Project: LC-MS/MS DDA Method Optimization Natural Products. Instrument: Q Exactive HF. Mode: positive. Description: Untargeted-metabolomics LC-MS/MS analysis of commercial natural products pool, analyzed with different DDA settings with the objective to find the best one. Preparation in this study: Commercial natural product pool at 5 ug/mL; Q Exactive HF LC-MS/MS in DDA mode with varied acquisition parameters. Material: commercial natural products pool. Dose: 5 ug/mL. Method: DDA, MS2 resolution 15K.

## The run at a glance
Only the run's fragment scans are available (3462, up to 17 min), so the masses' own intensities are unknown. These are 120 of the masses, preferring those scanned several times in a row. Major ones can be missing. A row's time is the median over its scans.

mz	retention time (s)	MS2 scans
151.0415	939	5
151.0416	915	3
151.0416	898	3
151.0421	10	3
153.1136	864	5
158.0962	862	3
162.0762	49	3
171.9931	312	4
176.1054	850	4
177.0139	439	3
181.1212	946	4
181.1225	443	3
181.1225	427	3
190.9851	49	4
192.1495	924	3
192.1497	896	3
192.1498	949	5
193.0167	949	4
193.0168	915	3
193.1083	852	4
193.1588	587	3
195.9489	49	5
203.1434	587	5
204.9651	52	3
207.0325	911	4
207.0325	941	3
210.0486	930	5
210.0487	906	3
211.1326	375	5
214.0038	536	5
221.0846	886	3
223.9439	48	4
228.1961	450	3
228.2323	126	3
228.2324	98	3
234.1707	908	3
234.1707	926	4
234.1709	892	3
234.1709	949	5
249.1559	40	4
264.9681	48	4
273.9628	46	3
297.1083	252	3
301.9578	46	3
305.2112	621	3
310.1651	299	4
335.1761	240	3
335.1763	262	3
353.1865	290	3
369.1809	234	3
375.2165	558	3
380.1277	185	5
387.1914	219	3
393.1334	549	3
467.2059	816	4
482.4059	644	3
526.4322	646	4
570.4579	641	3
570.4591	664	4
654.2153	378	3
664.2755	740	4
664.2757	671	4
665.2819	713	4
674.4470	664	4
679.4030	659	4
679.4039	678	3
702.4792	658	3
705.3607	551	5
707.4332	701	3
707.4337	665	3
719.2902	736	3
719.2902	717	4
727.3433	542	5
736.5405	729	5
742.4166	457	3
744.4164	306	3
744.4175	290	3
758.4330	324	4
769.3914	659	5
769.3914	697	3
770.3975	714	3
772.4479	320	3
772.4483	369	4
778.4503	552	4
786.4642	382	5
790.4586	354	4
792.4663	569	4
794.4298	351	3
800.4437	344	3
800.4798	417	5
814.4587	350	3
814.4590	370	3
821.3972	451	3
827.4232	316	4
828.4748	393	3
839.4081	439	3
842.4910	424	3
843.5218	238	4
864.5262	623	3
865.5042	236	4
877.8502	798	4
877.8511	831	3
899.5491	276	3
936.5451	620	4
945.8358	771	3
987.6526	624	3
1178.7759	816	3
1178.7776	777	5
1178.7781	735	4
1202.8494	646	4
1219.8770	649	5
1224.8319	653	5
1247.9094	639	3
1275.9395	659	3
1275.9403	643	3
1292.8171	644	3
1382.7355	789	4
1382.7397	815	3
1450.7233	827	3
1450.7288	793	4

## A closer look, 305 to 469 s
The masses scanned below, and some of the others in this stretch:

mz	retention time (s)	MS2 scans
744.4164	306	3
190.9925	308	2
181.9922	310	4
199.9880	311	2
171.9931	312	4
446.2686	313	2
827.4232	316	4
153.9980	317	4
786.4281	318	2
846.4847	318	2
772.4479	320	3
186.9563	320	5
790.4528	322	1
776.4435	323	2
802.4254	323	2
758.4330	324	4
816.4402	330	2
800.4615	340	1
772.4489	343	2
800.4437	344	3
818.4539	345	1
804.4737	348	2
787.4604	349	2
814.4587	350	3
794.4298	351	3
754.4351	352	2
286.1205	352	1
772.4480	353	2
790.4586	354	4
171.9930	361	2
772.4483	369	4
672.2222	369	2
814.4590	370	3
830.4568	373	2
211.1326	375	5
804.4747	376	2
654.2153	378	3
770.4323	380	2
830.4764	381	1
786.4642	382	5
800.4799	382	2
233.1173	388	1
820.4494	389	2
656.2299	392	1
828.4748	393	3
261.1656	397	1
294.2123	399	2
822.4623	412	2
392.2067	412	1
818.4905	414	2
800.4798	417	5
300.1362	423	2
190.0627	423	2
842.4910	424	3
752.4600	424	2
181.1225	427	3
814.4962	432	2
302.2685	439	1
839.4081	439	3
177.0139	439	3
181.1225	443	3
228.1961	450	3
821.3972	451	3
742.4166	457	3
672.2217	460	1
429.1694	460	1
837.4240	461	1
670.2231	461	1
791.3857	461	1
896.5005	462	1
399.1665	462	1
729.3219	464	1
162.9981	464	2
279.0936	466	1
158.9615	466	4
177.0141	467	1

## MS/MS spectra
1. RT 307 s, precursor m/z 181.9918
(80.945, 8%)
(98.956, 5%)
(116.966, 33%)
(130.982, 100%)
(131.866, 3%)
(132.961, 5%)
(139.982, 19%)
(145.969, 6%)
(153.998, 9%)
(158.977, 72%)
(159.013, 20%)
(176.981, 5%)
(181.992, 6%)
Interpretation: Likely inorganic or metal-containing ion. Estimated probability 0.80.

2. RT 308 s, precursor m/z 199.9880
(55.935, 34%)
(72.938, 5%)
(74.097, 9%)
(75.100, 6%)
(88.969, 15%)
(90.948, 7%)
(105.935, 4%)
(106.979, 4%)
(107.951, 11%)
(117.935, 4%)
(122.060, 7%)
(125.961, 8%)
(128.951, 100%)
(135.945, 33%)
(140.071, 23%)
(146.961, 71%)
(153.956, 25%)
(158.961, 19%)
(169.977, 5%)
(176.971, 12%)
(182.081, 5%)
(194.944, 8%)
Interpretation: Likely inorganic or metal-containing ion. Estimated probability 0.80.

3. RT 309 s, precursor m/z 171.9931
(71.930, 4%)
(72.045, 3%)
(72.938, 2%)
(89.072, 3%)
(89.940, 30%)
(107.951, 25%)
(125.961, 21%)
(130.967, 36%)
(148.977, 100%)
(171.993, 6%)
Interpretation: Likely inorganic or metal-containing ion. Estimated probability 0.80.

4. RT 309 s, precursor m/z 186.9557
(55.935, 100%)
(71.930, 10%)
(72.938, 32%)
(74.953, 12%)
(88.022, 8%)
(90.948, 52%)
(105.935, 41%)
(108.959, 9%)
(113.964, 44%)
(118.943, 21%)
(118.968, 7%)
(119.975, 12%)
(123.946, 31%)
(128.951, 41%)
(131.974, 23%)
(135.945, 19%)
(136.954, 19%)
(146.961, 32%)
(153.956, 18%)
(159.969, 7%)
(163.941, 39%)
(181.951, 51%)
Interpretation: Likely inorganic or metal-containing ion. Estimated probability 0.80.

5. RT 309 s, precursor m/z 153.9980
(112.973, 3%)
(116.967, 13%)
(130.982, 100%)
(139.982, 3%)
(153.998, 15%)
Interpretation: Likely inorganic or metal-containing ion. Estimated probability 0.80.

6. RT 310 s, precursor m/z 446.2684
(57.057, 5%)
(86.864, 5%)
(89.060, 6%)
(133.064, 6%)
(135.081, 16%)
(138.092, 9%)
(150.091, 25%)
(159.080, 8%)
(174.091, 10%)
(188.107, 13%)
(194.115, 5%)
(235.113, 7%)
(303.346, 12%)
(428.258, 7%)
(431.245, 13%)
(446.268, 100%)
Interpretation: Tentative composition C29H36NO3+. A better scan would help confirm this. Estimated probability 0.87.
Chance of each structure for C29H35NO3 [M+H]+: CN(C)c1ccc(C2CC3(C)C(CCC3(O)C#CCO)C3CCC4=CC(=O)CCC4=C23)cc1, p=17% | Protophomin, CC1=C(C)C2C(Cc3ccccc3)NC(=O)C23C(=O)C=CCCCCC(C)CC=CC3C1=O, p=10% | CC#CC1(O)CCC2C3CCC4=CC(=O)CCC4=C3C(c3ccc(N(C)C)cc3)OCC21C, p=4% | C=C1C(C)C2C(Cc3ccccc3)NC(=O)C23c2ccc(o2)CCCC(C)CC=CC3C1O, p=3% | none of these, p=66%
Peak assignments: m/z 446.268 C29H36NO3+ (precursor) | m/z 431.245 C28H33NO3+• | m/z 428.258 C29H34NO2+ loss of H2O | m/z 235.113 C17H15O+ | m/z 188.107 C12H14NO+ | m/z 174.091 C11H12NO+ | m/z 159.080 C11H11O+ | m/z 150.091 C9H12NO+ | m/z 138.092 C8H12NO+ | m/z 135.081 C9H11O+ | m/z 133.064 C9H9O+

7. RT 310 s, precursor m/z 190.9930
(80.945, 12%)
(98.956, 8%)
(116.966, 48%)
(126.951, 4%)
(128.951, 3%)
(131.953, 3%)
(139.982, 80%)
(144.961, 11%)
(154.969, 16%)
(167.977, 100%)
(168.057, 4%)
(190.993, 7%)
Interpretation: Likely inorganic or metal-containing ion. Estimated probability 0.80.

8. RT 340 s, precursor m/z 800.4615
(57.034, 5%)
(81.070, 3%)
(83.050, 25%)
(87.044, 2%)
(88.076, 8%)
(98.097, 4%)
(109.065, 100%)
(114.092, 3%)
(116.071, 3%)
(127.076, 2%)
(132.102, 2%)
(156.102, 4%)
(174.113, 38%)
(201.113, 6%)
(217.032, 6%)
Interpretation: Fragments with one fitting formula: 174.113 C8H16NO3+, 109.065 C7H9O+, 88.076 C4H10NO+, 83.050 C5H7O+.

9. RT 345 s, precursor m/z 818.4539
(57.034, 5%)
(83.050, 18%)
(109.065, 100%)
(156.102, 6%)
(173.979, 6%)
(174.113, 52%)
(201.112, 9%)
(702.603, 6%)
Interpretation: Ion C40H68NO16+, likely [M+H]+ of C40H67NO16; structure open. Estimated probability 0.97. Class: Carboxylic acids and derivatives.
Peak assignments: m/z 201.112 C10H17O4+ | m/z 174.113 C8H16NO3+ | m/z 156.102 C8H14NO2+ | m/z 109.065 C7H9O+ | m/z 83.050 C5H7O+ | m/z 57.034 C3H5O+

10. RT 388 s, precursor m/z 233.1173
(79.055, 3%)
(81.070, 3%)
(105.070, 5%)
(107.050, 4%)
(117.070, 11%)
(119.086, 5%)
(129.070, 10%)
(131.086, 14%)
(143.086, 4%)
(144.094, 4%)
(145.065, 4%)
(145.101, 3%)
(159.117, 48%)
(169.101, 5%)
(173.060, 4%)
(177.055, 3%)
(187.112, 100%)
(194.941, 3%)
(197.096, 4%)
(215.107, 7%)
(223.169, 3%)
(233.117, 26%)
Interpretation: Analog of Arglabin (C=C1C(=O)OC2C1CCC1(C)OC13CC=C(C)C23); mass difference -14.0157, -CH2. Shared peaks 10, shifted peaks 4. Formula C14H16O3, [M+H]+. Likely change: one CH2 fewer (demethylated form or lower homolog). Treat the relationship as a lead only.
Peak assignments: m/z 233.117 C14H17O3+ (precursor) | m/z 215.107 C14H15O2+ loss of H2O | m/z 187.112 C13H15O+ loss of CH2O2 | m/z 169.101 C13H13+ loss of CH2O2 + H2O | m/z 159.117 C12H15+ loss of C2H2O3 | m/z 145.101 C11H13+ loss of C3H4O3 | m/z 145.065 C10H9O+ loss of C4H8O2 | m/z 143.086 C11H11+ loss of C3H6O3 | m/z 131.086 C10H11+ | m/z 129.070 C10H9+ | m/z 119.086 C9H11+ | m/z 117.070 C9H9+ | m/z 105.070 C8H9+ | m/z 79.055 C6H7+

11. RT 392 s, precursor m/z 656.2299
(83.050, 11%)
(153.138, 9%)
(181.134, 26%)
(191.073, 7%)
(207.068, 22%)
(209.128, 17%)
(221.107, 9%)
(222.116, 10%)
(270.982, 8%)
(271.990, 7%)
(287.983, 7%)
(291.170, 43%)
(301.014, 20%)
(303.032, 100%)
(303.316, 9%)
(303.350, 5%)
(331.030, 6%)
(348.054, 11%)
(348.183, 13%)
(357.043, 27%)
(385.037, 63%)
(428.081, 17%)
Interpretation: Fragments with one fitting formula: 153.138 C9H17N2+, 83.050 C5H7O+.

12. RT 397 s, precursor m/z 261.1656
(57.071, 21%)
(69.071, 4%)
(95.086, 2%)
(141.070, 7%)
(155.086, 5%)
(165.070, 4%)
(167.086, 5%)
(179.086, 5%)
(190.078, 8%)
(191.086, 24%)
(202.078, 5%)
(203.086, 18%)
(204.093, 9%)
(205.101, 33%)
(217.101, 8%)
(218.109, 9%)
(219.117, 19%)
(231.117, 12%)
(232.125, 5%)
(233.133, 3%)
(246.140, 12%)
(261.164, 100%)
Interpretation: Fragments with one fitting formula: 155.086 C12H11+, 141.070 C11H9+, 95.086 C7H11+, 69.071 C5H9+, 57.071 C4H9+.

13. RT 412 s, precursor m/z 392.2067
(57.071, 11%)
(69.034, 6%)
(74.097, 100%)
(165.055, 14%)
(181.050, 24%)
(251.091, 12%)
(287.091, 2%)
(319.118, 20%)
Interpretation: The ion is best explained as C21H30NO6+.
Peak assignments: m/z 319.118 C17H19O6+ loss of C4H11N | m/z 251.091 C13H15O5+ | m/z 181.050 C9H9O4+ | m/z 165.055 C9H9O3+ | m/z 69.034 C4H5O+ | m/z 57.071 C4H9+

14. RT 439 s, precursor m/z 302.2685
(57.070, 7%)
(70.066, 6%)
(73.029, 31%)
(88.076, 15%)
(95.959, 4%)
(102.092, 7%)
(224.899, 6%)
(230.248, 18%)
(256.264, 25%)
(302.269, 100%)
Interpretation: Ion C17H36NO3+, likely [M+H]+ of C17H35NO3; structure open. Estimated probability 0.75.
Peak assignments: m/z 302.269 C17H36NO3+ (precursor) | m/z 256.264 C16H34NO+ loss of CH2O2 | m/z 230.248 C14H32NO+ loss of C3H4O2 | m/z 102.092 C5H12NO+ | m/z 88.076 C4H10NO+ | m/z 73.029 C3H5O2+ | m/z 70.066 C4H8N+ | m/z 57.070 C4H9+

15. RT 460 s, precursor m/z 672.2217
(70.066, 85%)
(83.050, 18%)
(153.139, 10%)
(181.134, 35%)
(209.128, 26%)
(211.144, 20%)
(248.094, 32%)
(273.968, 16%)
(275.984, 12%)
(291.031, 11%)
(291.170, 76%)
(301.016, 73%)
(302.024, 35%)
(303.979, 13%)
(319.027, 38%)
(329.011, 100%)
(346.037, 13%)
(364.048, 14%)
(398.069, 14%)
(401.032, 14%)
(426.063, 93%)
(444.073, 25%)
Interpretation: Tentative composition C32H41BrN5O6+. What was isolated is the M+2 isotope of that ion. Estimated probability 0.53.

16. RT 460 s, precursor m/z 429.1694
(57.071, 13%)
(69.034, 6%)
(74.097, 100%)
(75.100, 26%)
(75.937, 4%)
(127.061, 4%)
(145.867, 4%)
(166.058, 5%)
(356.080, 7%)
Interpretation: Fragments with one fitting formula: 74.097 C4H12N+, 57.071 C4H9+.

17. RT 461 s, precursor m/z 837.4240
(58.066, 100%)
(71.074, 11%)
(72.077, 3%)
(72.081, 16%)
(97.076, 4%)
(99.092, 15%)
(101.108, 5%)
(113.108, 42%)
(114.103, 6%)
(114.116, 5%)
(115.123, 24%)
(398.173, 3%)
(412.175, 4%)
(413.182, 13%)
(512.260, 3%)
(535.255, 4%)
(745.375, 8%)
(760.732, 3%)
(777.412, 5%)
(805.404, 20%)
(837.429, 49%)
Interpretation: Ion C44H61N4O12+, likely [M+H]+ of C44H60N4O12; structure open. Estimated probability 0.89.
Chance of each structure for C44H60N4O12 [M+H]+: Rifametane, CCN(CC)C(C)=NN=Cc1c2c(O)c3c(O)c(C)c4c(c3c1O)C(=O)C(C)(OC=CC(OC)C(C)C(OC(C)=O)C(C)C(O)C(C)C(O)C(C)C=CC=C(C)C(=O)N2)O4, p=24% | CCN1CCN(N=Cc2c3c(O)c4c(O)c(C)c5c(c4c2O)C(=O)C(C)(OC=CC(OC)C(C)C(OC(C)=O)C(C)C(O)C(C)C(O)C(C)C=CC=C(C)C(=O)N3)O5)CC1, p=23% | COC1C=COC2(C)Oc3c(C)c(O)c4c(O)c(c(C=NN5CCCN(C)CC5)c(O)c4c3C2=O)NC(=O)C(C)=CC=CC(C)C(O)C(C)C(O)C(C)C(OC(C)=O)C1C, p=7% | none of these, p=46%
Peak assignments: m/z 837.429 C44H61N4O12+ (precursor) | m/z 805.404 C43H57N4O11+ loss of CH4O | m/z 115.123 C6H15N2+ | m/z 114.103 C5H12N3+ | m/z 113.108 C6H13N2+ | m/z 101.108 C5H13N2+ | m/z 99.092 C5H11N2+ | m/z 97.076 C5H9N2+ | m/z 72.081 C4H10N+ | m/z 58.066 C3H8N+

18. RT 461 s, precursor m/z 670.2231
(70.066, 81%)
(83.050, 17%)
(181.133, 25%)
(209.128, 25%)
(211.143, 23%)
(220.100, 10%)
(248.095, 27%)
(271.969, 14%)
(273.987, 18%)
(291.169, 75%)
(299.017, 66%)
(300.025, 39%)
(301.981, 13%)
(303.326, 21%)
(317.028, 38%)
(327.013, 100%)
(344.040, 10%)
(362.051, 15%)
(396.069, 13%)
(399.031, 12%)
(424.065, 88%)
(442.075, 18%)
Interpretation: Tentatively CC(C)CC1C(=O)N2CCCC2C2(O)OC(NC(=O)C3(O)C=C4c5cccc6[nH]c(Br)c(c56)CC4N(C)C3)(C(C)C)C(=O)N12 or a related isomer (C32H40BrN5O6, [M+H]+). Estimated probability 0.52. Class: Ergoline and derivatives.
Chance of each structure for C32H40BrN5O6 [M+H]+: CC(C)CC1C(=O)N2CCCC2C2(O)OC(NC(=O)C3(O)C=C4c5cccc6[nH]c(Br)c(c56)CC4N(C)C3)(C(C)C)C(=O)N12, p=26% | CCC(C)C1C(=O)N2CCCC2C2(O)OC(NC(=O)C3(O)C=C4c5cccc6[nH]c(Br)c(c56)CC4N(C)C3)(C(C)C)C(=O)N12 (in silico), p=6% | none of these, p=68%
Peak assignments: m/z 424.065 C21H19BrN3O2+ | m/z 399.031 C14H16BrN4O5+ | m/z 362.051 C16H17BrN3O2+ | m/z 344.040 C16H15BrN3O+ | m/z 327.013 C16H12BrN2O+ | m/z 317.028 C15H14BrN2O+ | m/z 299.017 C15H12BrN2+ | m/z 273.987 C13H9BrNO+ | m/z 248.095 C16H12N2O+• | m/z 211.143 C9H17N5O+• | m/z 209.128 C11H17N2O2+ | m/z 83.050 C5H7O+ | m/z 70.066 C4H8N+

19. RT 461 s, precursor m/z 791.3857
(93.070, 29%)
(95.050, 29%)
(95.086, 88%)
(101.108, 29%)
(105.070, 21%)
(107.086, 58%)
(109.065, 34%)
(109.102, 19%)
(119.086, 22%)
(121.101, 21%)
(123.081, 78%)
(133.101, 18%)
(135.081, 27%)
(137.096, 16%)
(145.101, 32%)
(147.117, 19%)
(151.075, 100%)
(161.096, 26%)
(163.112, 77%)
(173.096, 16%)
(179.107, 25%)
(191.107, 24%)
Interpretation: Tentatively COC1C=COC2(C)Oc3c(C)c(O)c4c(O)c(c5c(c4c3C2=O)=NC2(CCNCC2)N=5)NC(=O)C(C)=CC=CC(C)C(O)C(C)C(O)C(C)C(OC(C)=O)C1C or a related isomer (C42H54N4O11, [M+H]+). Estimated probability 0.52.
Peak assignments: m/z 191.107 C12H15O2+ | m/z 179.107 C11H15O2+ | m/z 173.096 C12H13O+ | m/z 163.112 C11H15O+ | m/z 161.096 C11H13O+ | m/z 151.075 C9H11O2+ | m/z 147.117 C11H15+ | m/z 145.101 C11H13+ | m/z 137.096 C9H13O+ | m/z 135.081 C9H11O+ | m/z 133.101 C10H13+ | m/z 123.081 C8H11O+ | m/z 121.101 C9H13+ | m/z 119.086 C9H11+ | m/z 109.102 C8H13+ | m/z 109.065 C7H9O+ | m/z 107.086 C8H11+ | m/z 105.070 C8H9+ | m/z 101.108 C5H13N2+ | m/z 95.086 C7H11+ | m/z 95.050 C6H7O+ | m/z 93.070 C7H9+

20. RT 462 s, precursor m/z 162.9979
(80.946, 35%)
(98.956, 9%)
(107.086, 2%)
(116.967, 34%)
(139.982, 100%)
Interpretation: Likely inorganic or metal-containing ion. Estimated probability 0.80.

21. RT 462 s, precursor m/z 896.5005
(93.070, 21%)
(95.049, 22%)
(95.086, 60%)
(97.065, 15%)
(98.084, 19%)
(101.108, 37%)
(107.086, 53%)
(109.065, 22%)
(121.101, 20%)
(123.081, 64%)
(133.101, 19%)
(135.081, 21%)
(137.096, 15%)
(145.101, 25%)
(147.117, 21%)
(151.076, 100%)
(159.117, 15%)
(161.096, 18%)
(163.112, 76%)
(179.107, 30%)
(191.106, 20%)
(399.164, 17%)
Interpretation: Fragments with one fitting formula: 163.112 C11H15O+, 159.117 C12H15+, 147.117 C11H15+, 145.101 C11H13+, 137.096 C9H13O+, 135.081 C9H11O+, 133.101 C10H13+, 123.081 C8H11O+, 121.101 C9H13+, 109.065 C7H9O+, 107.086 C8H11+, 101.108 C5H13N2+, 97.065 C6H9O+, 95.086 C7H11+, 95.049 C6H7O+, 93.070 C7H9+.

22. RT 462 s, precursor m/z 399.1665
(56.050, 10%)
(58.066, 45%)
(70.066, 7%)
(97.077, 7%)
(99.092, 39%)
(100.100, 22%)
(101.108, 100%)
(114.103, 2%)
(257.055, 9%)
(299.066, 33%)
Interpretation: Ranked ion formulas (unconfirmed): C20H23N4O5+, score 0.73. Top candidate: [M+H]+ of C20H22N4O5. Under C20H23N4O5+: peaks explained: 299.066 C15H11N2O5+, 257.055 C13H9N2O4+, 101.108 C5H13N2+, 99.092 C5H11N2+, 97.077 C5H9N2+, 70.066 C4H8N+, 58.066 C3H8N+, 56.050 C3H6N+.

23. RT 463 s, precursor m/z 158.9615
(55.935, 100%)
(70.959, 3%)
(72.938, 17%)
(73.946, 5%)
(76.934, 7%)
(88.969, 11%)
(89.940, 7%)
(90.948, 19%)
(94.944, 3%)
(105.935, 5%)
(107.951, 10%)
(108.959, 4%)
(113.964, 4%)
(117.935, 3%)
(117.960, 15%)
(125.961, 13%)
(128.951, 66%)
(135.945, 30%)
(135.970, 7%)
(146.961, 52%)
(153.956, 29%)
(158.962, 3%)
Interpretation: Likely salt cluster ion. Estimated probability 0.80.

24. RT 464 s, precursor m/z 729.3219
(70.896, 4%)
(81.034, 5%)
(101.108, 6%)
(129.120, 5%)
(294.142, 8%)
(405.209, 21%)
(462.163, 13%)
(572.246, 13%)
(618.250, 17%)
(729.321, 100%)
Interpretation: Tentative composition C36H46N6NaO9+. Estimated probability 0.69.
Chance of each structure for C36H46N6O9 [M+Na]+: CC1CC2C(=O)OCC(NC(=O)C(Cc3ccccc3)NC(=O)Cc3ccco3)C(=O)N3CCCC3C(=O)N(C)C(C)C(=O)NC(C)C(=O)N2C1 (in silico), p=12% | CC1CC2C(=O)OCC(NC(=O)C(Cc3ccccc3)NC(=O)C=CC=CC=O)C(=O)N3CCCC3C(=O)N(C)C(C)C(=O)NC(C)C(=O)N2C1 (in silico), p=4% | none of these, p=84%
Peak assignments: m/z 729.321 C36H46N6NaO9+ (precursor) | m/z 572.246 C26H37N4NaO9+• | m/z 101.108 C5H13N2+ | m/z 81.034 C5H5O+

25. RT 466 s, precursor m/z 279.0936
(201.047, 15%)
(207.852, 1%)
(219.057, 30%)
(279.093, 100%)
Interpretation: C18H15OP, seen as [M+H]+; assigned to Triphenylphosphine oxide, O=P(c1ccccc1)(c1ccccc1)c1ccccc1.

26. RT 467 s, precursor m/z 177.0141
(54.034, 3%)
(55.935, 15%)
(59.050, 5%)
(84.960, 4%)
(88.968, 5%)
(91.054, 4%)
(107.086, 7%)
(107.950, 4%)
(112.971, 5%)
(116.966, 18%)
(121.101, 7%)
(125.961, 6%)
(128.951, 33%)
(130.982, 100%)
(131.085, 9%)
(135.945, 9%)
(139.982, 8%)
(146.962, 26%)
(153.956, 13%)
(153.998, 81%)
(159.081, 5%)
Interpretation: Likely inorganic or metal-containing ion. Estimated probability 0.80.

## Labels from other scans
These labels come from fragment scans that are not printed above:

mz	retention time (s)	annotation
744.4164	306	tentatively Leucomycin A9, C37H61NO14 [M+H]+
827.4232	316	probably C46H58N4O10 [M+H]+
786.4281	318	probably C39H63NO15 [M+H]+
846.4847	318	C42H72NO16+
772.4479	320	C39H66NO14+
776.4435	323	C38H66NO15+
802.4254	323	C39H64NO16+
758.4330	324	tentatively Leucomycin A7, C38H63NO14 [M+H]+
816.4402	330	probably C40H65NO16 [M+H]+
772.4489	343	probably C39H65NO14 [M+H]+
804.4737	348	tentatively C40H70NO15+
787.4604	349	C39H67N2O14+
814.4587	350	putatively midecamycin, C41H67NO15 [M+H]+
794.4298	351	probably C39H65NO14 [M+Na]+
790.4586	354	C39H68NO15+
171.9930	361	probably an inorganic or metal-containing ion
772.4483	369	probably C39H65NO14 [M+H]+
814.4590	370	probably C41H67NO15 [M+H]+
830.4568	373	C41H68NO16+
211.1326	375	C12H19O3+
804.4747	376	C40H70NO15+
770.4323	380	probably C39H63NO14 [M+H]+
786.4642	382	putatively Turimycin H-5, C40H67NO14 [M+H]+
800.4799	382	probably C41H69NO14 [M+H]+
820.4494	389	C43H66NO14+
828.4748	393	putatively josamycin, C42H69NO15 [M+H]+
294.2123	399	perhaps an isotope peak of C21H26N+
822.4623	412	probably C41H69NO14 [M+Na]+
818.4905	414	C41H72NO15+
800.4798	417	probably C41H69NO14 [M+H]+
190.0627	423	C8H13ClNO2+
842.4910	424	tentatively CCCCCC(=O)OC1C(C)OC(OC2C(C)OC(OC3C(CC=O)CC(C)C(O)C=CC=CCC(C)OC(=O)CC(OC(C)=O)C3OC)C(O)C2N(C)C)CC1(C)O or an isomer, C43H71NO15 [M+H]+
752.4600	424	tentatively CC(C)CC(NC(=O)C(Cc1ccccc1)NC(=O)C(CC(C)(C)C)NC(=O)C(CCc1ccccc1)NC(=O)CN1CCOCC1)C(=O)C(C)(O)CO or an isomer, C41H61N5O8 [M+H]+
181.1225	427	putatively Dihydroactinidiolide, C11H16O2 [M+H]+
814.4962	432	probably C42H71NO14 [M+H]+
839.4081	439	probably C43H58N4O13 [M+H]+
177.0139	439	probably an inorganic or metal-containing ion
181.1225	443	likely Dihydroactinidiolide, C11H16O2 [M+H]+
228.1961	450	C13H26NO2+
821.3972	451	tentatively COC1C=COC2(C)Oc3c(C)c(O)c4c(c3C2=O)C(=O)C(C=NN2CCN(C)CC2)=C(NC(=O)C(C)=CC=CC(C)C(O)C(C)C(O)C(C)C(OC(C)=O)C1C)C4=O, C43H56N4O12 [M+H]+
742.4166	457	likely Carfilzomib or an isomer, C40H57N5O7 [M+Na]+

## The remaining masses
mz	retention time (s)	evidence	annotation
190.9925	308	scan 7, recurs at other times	probably an inorganic or metal-containing ion (perhaps background, or a peak's tail)
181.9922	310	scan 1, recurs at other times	probably an inorganic or metal-containing ion (perhaps background, or a peak's tail)
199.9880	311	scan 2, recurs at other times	probably an inorganic or metal-containing ion (perhaps background, or a peak's tail)
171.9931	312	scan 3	probably an inorganic or metal-containing ion
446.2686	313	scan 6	tentatively C29H36NO3+
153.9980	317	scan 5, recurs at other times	probably an inorganic or metal-containing ion (perhaps background, or a peak's tail)
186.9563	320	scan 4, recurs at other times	probably an inorganic or metal-containing ion (perhaps background, or a peak's tail)
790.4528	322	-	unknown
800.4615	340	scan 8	unknown
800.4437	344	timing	probably [M+H-H2O]+ of the molecule that gives 818.4539 (C40H67NO16)
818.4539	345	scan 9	probably C40H67NO16 [M+H]+
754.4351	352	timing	probably [M+H-H2O]+ of the molecule that gives 794.4298 (C39H65NO14)
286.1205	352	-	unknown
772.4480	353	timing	probably [M+H]+ of the molecule that gives 794.4298 (C39H65NO14)
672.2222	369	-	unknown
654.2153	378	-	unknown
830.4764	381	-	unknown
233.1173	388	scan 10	probably C14H16O3 [M+H]+
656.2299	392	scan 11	unknown
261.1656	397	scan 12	unknown
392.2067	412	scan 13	C21H30NO6+
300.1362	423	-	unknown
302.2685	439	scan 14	probably C17H35NO3 [M+H]+
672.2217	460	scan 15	perhaps an isotope peak of C32H41BrN5O6+
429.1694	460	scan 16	unknown
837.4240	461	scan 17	probably C44H60N4O12 [M+H]+
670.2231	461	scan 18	tentatively CC(C)CC1C(=O)N2CCCC2C2(O)OC(NC(=O)C3(O)C=C4c5cccc6[nH]c(Br)c(c56)CC4N(C)C3)(C(C)C)C(=O)N12 or an isomer, C32H40BrN5O6 [M+H]+
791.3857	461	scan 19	tentatively COC1C=COC2(C)Oc3c(C)c(O)c4c(O)c(c5c(c4c3C2=O)=NC2(CCNCC2)N=5)NC(=O)C(C)=CC=CC(C)C(O)C(C)C(O)C(C)C(OC(C)=O)C1C or an isomer, C42H54N4O11 [M+H]+
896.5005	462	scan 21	unknown
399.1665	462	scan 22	unknown
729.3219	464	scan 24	tentatively C36H46N6NaO9+
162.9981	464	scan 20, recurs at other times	probably an inorganic or metal-containing ion (perhaps background, or a peak's tail)
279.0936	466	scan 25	likely Triphenylphosphine oxide, C18H15OP [M+H]+, usually a lab contaminant
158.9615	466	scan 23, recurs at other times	probably a salt cluster ion (perhaps background, or a peak's tail)
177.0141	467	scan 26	probably an inorganic or metal-containing ion

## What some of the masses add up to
- At 345 s, 2 masses probably come from one molecule, C40H67NO16: 818.4539 [M+H]+ and 800.4437 [M+H-H2O]+.
- At 351 s, 3 masses probably come from one molecule, C39H65NO14: 794.4298 [M+Na]+, 772.4480 [M+H]+ and 754.4351 [M+H-H2O]+.